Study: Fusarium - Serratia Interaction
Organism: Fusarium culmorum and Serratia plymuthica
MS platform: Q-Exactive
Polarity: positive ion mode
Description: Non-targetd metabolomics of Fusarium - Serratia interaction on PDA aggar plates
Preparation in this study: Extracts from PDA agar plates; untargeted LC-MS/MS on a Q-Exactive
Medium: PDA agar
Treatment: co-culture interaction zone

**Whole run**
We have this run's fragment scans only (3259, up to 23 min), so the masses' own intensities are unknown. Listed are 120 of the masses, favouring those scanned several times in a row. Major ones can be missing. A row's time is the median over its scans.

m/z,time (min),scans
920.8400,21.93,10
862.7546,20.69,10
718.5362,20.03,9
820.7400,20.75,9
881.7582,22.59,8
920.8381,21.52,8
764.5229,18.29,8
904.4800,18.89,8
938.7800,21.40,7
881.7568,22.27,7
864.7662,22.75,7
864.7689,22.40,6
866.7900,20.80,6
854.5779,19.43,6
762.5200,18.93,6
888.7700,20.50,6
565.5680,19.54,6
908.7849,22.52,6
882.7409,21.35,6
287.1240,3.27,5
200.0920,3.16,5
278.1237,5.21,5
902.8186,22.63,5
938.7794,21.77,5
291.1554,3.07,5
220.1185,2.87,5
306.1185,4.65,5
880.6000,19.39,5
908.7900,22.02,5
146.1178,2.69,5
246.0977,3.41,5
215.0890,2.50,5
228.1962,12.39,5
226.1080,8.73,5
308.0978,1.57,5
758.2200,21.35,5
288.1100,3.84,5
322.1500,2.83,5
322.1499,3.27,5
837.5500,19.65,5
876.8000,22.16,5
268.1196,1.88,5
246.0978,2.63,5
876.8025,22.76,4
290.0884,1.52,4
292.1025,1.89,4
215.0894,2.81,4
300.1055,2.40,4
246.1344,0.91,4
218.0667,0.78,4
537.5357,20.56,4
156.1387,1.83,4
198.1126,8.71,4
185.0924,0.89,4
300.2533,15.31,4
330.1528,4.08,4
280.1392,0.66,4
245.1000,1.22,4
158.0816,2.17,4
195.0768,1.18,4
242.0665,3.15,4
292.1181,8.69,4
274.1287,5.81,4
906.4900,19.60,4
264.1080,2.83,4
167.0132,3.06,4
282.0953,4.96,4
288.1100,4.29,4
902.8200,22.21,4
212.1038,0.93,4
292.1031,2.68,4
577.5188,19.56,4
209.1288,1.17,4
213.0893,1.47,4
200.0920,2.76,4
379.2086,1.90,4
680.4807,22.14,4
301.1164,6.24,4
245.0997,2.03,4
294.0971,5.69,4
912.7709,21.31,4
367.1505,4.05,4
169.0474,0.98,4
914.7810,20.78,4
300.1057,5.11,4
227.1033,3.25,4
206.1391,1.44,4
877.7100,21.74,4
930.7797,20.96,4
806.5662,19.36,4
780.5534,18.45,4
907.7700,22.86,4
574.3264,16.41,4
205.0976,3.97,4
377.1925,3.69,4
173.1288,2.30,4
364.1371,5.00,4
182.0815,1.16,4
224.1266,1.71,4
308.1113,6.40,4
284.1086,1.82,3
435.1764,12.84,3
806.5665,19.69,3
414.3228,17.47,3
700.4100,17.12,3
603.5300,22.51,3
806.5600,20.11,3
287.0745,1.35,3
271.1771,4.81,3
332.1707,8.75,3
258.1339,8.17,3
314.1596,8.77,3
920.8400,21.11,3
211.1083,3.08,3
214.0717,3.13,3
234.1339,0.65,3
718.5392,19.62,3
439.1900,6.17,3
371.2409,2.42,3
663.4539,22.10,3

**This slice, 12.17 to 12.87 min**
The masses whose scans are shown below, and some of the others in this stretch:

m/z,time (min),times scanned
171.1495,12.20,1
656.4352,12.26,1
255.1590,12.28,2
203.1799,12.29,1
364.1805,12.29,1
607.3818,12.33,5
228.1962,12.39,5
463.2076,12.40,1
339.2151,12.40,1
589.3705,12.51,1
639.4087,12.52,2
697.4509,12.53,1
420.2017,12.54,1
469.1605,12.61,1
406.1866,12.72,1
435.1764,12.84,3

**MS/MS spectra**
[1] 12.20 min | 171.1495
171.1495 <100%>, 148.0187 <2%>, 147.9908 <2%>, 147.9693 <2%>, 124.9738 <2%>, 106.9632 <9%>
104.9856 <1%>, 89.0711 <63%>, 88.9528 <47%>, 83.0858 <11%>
Likely formula C9H18N2O ([M+H]+, ion C9H19N2O+).
Peak formulas, by exact mass: m/z 171.1495 precursor; m/z 89.0711 C3H9N2O+ (C6H10 lost); m/z 83.0858 C6H11+ (C3H8N2O lost)

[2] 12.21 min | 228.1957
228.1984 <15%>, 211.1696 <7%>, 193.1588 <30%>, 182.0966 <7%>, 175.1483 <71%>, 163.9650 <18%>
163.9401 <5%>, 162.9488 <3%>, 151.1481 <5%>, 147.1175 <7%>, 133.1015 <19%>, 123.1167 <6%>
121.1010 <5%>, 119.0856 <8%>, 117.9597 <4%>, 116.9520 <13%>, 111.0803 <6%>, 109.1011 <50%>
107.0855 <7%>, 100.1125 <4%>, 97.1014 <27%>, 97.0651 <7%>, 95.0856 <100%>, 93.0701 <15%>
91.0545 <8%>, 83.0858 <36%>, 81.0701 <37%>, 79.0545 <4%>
Ion formula C13H26NO2+; adduct and structure open. Class: Fatty Acyls.
Peak formulas, by exact mass: m/z 228.1984 precursor; m/z 211.1696 C13H23O2+ (NH3 lost); m/z 193.1588 C13H21O+ (H2O + NH3 lost); m/z 175.1483 C13H19+ (2 H2O + NH3 lost); m/z 151.1481 C11H19+ (C2H7NO2 lost); m/z 147.1175 C11H15+; m/z 133.1015 C10H13+; m/z 123.1167 C9H15+; m/z 121.1010 C9H13+; m/z 119.0856 C9H11+; m/z 111.0803 C7H11O+; m/z 109.1011 C8H13+; m/z 107.0855 C8H11+; m/z 100.1125 C6H14N+; m/z 97.1014 C7H13+; m/z 97.0651 C6H9O+; m/z 95.0856 C7H11+; m/z 93.0701 C7H9+; m/z 91.0545 C7H7+; m/z 83.0858 C6H11+; m/z 81.0701 C6H9+; m/z 79.0545 C6H7+

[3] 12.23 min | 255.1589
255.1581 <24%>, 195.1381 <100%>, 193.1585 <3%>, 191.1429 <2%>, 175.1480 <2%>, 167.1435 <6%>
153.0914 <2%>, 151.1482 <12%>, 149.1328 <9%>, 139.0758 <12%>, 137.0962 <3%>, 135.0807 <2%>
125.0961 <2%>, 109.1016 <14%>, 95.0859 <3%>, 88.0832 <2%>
Likely formula C14H22O4 ([M+H]+, ion C14H23O4+).
Peak formulas, by exact mass: m/z 255.1581 precursor; m/z 195.1381 C12H19O2+ (C2H4O2 lost); m/z 167.1435 C11H19O+ (C3H4O3 lost); m/z 151.1482 C11H19+; m/z 149.1328 C11H17+; m/z 139.0758 C8H11O2+; m/z 109.1016 C8H13+

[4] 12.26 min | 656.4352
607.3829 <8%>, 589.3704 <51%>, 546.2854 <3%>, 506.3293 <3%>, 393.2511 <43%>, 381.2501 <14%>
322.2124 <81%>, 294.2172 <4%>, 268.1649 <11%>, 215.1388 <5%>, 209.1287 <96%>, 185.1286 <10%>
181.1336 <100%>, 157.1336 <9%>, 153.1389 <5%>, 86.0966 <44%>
Likely formula C31H54N6O8 ([M+NH4]+, ion C31H58N7O8+).
Peak formulas, by exact mass: m/z 607.3829 C30H51N6O7+; m/z 589.3704 C30H49N6O6+; m/z 322.2124 C17H28N3O3+; m/z 294.2172 C16H28N3O2+; m/z 268.1649 C13H22N3O3+; m/z 215.1388 C10H19N2O3+; m/z 209.1287 C11H17N2O2+; m/z 185.1286 C9H17N2O2+; m/z 181.1336 C10H17N2O+; m/z 157.1336 C8H17N2O+; m/z 153.1389 C9H17N2+; m/z 86.0966 C5H12N+

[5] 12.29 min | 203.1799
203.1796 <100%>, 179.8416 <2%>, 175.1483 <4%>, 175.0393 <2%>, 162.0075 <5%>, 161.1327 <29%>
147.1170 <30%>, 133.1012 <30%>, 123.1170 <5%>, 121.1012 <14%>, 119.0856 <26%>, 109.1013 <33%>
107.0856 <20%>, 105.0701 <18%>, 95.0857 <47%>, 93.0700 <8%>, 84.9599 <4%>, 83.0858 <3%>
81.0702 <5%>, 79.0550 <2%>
Ion formula C15H23+; adduct and structure open.
Peak formulas, by exact mass: m/z 203.1796 precursor; m/z 175.1483 C13H19+ (C2H4 lost); m/z 161.1327 C12H17+ (C3H6 lost); m/z 147.1170 C11H15+ (C4H8 lost); m/z 133.1012 C10H13+ (C5H10 lost); m/z 123.1170 C9H15+ (C6H8 lost); m/z 121.1012 C9H13+ (C6H10 lost); m/z 119.0856 C9H11+ (C6H12 lost); m/z 109.1013 C8H13+ (C7H10 lost); m/z 107.0856 C8H11+ (C7H12 lost); m/z 105.0701 C8H9+ (C7H14 lost); m/z 95.0857 C7H11+; m/z 93.0700 C7H9+; m/z 83.0858 C6H11+; m/z 81.0702 C6H9+

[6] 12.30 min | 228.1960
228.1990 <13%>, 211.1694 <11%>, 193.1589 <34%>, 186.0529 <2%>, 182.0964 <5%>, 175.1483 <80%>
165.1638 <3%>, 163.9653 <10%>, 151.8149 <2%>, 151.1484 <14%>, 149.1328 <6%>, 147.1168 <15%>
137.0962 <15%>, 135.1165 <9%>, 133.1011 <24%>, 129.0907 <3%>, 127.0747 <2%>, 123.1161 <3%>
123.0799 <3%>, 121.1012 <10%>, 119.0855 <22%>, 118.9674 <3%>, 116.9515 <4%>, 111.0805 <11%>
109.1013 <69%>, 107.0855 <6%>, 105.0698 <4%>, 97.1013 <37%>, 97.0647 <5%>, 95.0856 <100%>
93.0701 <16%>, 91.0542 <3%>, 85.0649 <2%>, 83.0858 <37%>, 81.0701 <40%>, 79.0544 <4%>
Ion formula C13H26NO2+; adduct and structure open. Class: Fatty Acyls.
Peak formulas, by exact mass: m/z 211.1694 C13H23O2+ (NH3 lost); m/z 193.1589 C13H21O+ (H2O + NH3 lost); m/z 175.1483 C13H19+ (2 H2O + NH3 lost); m/z 151.1484 C11H19+ (C2H7NO2 lost); m/z 149.1328 C11H17+; m/z 147.1168 C11H15+; m/z 135.1165 C10H15+; m/z 133.1011 C10H13+; m/z 121.1012 C9H13+; m/z 119.0855 C9H11+; m/z 111.0805 C7H11O+; m/z 109.1013 C8H13+; m/z 107.0855 C8H11+; m/z 97.1013 C7H13+; m/z 97.0647 C6H9O+; m/z 95.0856 C7H11+; m/z 93.0701 C7H9+; m/z 83.0858 C6H11+; m/z 81.0701 C6H9+

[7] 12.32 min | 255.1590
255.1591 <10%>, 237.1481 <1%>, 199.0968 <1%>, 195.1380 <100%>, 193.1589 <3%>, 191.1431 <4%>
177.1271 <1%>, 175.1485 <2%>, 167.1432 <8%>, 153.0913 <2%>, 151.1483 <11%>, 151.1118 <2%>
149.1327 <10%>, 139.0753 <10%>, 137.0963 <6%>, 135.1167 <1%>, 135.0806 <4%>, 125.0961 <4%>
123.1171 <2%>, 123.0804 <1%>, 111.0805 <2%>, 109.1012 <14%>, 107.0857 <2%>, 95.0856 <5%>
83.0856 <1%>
Ion formula C14H23O4+; adduct and structure open.
Peak formulas, by exact mass: m/z 255.1591 precursor; m/z 195.1380 C12H19O2+ (C2H4O2 lost); m/z 167.1432 C11H19O+ (C3H4O3 lost); m/z 151.1483 C11H19+; m/z 149.1327 C11H17+; m/z 139.0753 C8H11O2+; m/z 137.0963 C9H13O+; m/z 109.1012 C8H13+; m/z 95.0856 C7H11+

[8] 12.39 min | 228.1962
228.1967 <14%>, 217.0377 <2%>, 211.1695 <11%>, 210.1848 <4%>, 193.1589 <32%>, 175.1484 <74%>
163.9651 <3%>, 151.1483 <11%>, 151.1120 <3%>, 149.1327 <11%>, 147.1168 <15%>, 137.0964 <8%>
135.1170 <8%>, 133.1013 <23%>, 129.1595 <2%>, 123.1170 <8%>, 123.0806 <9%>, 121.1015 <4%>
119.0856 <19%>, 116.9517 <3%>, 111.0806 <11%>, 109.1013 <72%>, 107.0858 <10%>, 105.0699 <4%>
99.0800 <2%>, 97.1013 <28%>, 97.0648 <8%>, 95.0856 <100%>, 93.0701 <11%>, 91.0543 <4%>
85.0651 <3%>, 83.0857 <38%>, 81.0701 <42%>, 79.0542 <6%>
Ion formula C13H26NO2+; adduct and structure open. Class: Fatty Acyls.
Peak formulas, by exact mass: m/z 228.1967 precursor; m/z 211.1695 C13H23O2+ (NH3 lost); m/z 193.1589 C13H21O+ (H2O + NH3 lost); m/z 175.1484 C13H19+ (2 H2O + NH3 lost); m/z 151.1483 C11H19+ (C2H7NO2 lost); m/z 149.1327 C11H17+; m/z 147.1168 C11H15+; m/z 135.1170 C10H15+; m/z 133.1013 C10H13+; m/z 123.1170 C9H15+; m/z 123.0806 C8H11O+; m/z 119.0856 C9H11+; m/z 111.0806 C7H11O+; m/z 109.1013 C8H13+; m/z 107.0858 C8H11+; m/z 105.0699 C8H9+; m/z 97.1013 C7H13+; m/z 97.0648 C6H9O+; m/z 95.0856 C7H11+; m/z 93.0701 C7H9+; m/z 83.0857 C6H11+; m/z 81.0701 C6H9+; m/z 79.0542 C6H7+

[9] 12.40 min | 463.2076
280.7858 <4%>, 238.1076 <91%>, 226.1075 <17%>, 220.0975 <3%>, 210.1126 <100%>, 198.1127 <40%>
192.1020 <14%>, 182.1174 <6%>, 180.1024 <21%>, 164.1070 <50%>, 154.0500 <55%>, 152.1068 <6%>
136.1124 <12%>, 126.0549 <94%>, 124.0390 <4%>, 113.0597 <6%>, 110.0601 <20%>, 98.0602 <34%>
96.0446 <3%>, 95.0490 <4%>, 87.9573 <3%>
Tentative composition C23H31N2O8+.
Peak formulas, by exact mass: m/z 238.1076 C12H16NO4+; m/z 226.1075 C11H16NO4+; m/z 210.1126 C11H16NO3+; m/z 198.1127 C10H16NO3+; m/z 192.1020 C11H14NO2+; m/z 182.1174 C10H16NO2+; m/z 180.1024 C10H14NO2+; m/z 164.1070 C10H14NO+; m/z 154.0500 C7H8NO3+; m/z 152.1068 C9H14NO+; m/z 136.1124 C9H14N+; m/z 126.0549 C6H8NO2+; m/z 124.0390 C6H6NO2+; m/z 113.0597 C6H9O2+; m/z 110.0601 C6H8NO+; m/z 98.0602 C5H8NO+; m/z 95.0490 C6H7O+

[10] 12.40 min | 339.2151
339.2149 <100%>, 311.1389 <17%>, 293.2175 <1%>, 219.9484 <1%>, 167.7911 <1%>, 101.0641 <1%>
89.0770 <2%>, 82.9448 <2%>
Ion formula C17H32NaO5+; adduct and structure open. This ion alone may not settle the call.

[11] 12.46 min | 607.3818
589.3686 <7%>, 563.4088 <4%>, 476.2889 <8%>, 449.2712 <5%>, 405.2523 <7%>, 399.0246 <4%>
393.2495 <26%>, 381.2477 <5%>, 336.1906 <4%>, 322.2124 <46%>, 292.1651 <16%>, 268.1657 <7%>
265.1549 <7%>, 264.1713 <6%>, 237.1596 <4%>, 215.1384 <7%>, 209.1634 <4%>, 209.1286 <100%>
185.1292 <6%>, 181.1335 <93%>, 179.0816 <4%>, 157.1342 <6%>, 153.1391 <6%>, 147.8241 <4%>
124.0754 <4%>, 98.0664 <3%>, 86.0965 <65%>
Likely formula C30H50N6O7 ([M+H]+, ion C30H51N6O7+).
Peak formulas, by exact mass: m/z 589.3686 C30H49N6O6+ (H2O lost); m/z 393.2495 C20H33N4O4+; m/z 322.2124 C17H28N3O3+; m/z 292.1651 C15H22N3O3+; m/z 268.1657 C13H22N3O3+; m/z 265.1549 C14H21N2O3+; m/z 264.1713 C14H22N3O2+; m/z 215.1384 C10H19N2O3+; m/z 209.1286 C11H17N2O2+; m/z 185.1292 C9H17N2O2+; m/z 181.1335 C10H17N2O+; m/z 179.0816 C9H11N2O2+; m/z 157.1342 C8H17N2O+; m/z 153.1391 C9H17N2+; m/z 86.0965 C5H12N+

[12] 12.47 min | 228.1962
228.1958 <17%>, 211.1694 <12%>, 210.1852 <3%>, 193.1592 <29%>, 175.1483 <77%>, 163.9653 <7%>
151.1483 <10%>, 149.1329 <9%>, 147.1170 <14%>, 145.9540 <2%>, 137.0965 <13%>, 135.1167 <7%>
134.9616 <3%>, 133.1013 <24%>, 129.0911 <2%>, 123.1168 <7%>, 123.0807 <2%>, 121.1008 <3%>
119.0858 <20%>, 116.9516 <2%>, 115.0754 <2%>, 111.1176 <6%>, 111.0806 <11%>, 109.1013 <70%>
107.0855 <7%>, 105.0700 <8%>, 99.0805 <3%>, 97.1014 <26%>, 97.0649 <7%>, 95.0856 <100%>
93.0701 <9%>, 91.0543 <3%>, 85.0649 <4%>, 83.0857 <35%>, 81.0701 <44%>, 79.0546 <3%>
Ion formula C13H26NO2+; adduct and structure open. Class: Fatty Acyls.
Peak formulas, by exact mass: m/z 228.1958 precursor; m/z 211.1694 C13H23O2+ (NH3 lost); m/z 193.1592 C13H21O+ (H2O + NH3 lost); m/z 175.1483 C13H19+ (2 H2O + NH3 lost); m/z 151.1483 C11H19+ (C2H7NO2 lost); m/z 149.1329 C11H17+; m/z 147.1170 C11H15+; m/z 135.1167 C10H15+; m/z 133.1013 C10H13+; m/z 123.1168 C9H15+; m/z 119.0858 C9H11+; m/z 111.1176 C8H15+; m/z 111.0806 C7H11O+; m/z 109.1013 C8H13+; m/z 107.0855 C8H11+; m/z 105.0700 C8H9+; m/z 97.1014 C7H13+; m/z 97.0649 C6H9O+; m/z 95.0856 C7H11+; m/z 93.0701 C7H9+; m/z 83.0857 C6H11+; m/z 81.0701 C6H9+

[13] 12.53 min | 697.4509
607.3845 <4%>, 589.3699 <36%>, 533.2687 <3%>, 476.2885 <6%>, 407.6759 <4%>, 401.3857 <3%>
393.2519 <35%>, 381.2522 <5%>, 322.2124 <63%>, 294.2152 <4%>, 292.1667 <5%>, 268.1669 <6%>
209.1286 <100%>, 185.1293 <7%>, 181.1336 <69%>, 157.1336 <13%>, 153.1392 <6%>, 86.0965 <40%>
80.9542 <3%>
Fragments with one fitting formula: 153.1392 C9H17N2+, 86.0965 C5H12N+. Often a marker: 86.0965 (leucine or isoleucine immonium); isomers are possible.

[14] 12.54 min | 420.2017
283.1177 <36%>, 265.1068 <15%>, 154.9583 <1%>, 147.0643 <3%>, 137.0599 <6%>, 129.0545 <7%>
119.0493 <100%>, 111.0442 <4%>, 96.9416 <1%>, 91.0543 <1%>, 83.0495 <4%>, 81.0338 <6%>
Likely formula C22H26O7 ([M+NH4]+, ion C22H30NO7+). Class: Benzene and substituted derivatives.
Peak formulas, by exact mass: m/z 283.1177 C14H19O6+; m/z 265.1068 C14H17O5+; m/z 137.0599 C8H9O2+; m/z 129.0545 C6H9O3+; m/z 119.0493 C8H7O+; m/z 81.0338 C5H5O+

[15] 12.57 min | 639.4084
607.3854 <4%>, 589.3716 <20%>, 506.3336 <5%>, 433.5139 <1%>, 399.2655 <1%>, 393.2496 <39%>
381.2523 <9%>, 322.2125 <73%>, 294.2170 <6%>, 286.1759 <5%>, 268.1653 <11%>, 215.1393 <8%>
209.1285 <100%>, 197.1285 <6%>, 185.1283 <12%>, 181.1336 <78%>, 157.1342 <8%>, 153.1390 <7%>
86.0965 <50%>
Tentative composition C31H55N6O8+.
Peak formulas, by exact mass: m/z 607.3854 C30H51N6O7+ (CH4O lost); m/z 589.3716 C30H49N6O6+; m/z 506.3336 C26H44N5O5+; m/z 322.2125 C17H28N3O3+; m/z 294.2170 C16H28N3O2+; m/z 286.1759 C13H24N3O4+; m/z 268.1653 C13H22N3O3+; m/z 215.1393 C10H19N2O3+; m/z 209.1285 C11H17N2O2+; m/z 197.1285 C10H17N2O2+; m/z 185.1283 C9H17N2O2+; m/z 181.1336 C10H17N2O+; m/z 157.1342 C8H17N2O+; m/z 153.1390 C9H17N2+; m/z 86.0965 C5H12N+

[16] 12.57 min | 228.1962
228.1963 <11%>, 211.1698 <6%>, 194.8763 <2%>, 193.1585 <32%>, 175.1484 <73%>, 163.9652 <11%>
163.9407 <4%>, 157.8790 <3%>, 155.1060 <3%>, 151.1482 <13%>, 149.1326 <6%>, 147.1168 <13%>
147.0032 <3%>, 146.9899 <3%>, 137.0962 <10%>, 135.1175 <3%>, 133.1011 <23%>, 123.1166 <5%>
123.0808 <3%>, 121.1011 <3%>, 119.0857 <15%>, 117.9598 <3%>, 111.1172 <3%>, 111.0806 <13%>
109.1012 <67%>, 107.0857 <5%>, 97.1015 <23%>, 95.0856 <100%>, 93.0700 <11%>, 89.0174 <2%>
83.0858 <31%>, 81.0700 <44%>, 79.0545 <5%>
Ion formula C13H26NO2+; adduct and structure open. Class: Fatty Acyls.
Peak formulas, by exact mass: m/z 228.1963 precursor; m/z 211.1698 C13H23O2+ (NH3 lost); m/z 193.1585 C13H21O+ (H2O + NH3 lost); m/z 175.1484 C13H19+ (2 H2O + NH3 lost); m/z 151.1482 C11H19+ (C2H7NO2 lost); m/z 149.1326 C11H17+; m/z 147.1168 C11H15+; m/z 133.1011 C10H13+; m/z 123.1166 C9H15+; m/z 119.0857 C9H11+; m/z 111.0806 C7H11O+; m/z 109.1012 C8H13+; m/z 107.0857 C8H11+; m/z 97.1015 C7H13+; m/z 95.0856 C7H11+; m/z 93.0700 C7H9+; m/z 83.0858 C6H11+; m/z 81.0700 C6H9+; m/z 79.0545 C6H7+

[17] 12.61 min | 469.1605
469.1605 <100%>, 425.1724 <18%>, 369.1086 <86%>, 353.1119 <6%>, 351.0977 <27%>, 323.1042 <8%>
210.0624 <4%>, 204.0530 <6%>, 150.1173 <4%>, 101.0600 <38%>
Mass differences fit CO2 to 425.1724. Ranked ion formulas (unconfirmed): C24H25N2O8+ 0.18.

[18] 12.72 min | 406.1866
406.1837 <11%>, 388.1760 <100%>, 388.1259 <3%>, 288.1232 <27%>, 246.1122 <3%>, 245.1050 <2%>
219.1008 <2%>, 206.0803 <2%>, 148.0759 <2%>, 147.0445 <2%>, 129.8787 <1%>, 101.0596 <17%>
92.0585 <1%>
Likely formula C21H27NO7 ([M+H]+, ion C21H28NO7+).
Peak formulas, by exact mass: m/z 406.1837 precursor; m/z 388.1760 C21H26NO6+ (H2O lost); m/z 288.1232 C16H18NO4+; m/z 101.0596 C5H9O2+

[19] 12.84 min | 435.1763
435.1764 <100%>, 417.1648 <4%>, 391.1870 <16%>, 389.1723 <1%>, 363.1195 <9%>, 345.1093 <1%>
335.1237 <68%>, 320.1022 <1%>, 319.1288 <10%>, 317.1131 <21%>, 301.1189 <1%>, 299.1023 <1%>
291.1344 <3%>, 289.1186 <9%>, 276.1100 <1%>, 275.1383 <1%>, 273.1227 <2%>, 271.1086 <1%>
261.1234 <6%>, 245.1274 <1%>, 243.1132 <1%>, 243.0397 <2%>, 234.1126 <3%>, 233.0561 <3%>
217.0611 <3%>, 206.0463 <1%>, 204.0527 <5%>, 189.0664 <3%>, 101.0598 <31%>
Likely formula C21H26N2O8 ([M+H]+, ion C21H27N2O8+).
Peak formulas, by exact mass: m/z 435.1764 precursor; m/z 417.1648 C21H25N2O7+ (H2O lost); m/z 391.1870 C20H27N2O6+ (CO2 lost); m/z 363.1195 C17H19N2O7+ (C4H8O lost); m/z 335.1237 C16H19N2O6+; m/z 319.1288 C16H19N2O5+; m/z 317.1131 C16H17N2O5+; m/z 291.1344 C15H19N2O4+; m/z 289.1186 C15H17N2O4+; m/z 261.1234 C14H17N2O3+; m/z 234.1126 C13H16NO3+; m/z 217.0611 C11H9N2O3+; m/z 189.0664 C10H9N2O2+; m/z 101.0598 C5H9O2+

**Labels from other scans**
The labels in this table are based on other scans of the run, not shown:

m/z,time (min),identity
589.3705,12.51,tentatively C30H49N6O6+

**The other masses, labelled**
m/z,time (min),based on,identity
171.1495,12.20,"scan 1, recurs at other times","probably C9H18N2O [M+H]+ (perhaps background, or a peak's tail)"
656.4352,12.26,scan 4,probably C31H54N6O8 [M+NH4]+
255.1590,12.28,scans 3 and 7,probably C14H22O4 [M+H]+
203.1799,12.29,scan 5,C15H23+
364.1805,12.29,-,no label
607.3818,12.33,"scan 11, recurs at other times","probably C30H50N6O7 [M+H]+ (perhaps background, or a peak's tail)"
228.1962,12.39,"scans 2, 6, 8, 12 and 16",C13H26NO2+
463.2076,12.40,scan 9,tentatively C23H31N2O8+
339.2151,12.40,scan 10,probably C17H32NaO5+
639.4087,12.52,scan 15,tentatively C31H55N6O8+
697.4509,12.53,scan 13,no label
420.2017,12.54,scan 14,probably C22H26O7 [M+NH4]+
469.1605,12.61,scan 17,no label
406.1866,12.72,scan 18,probably C21H27NO7 [M+H]+
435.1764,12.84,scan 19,probably C21H26N2O8 [M+H]+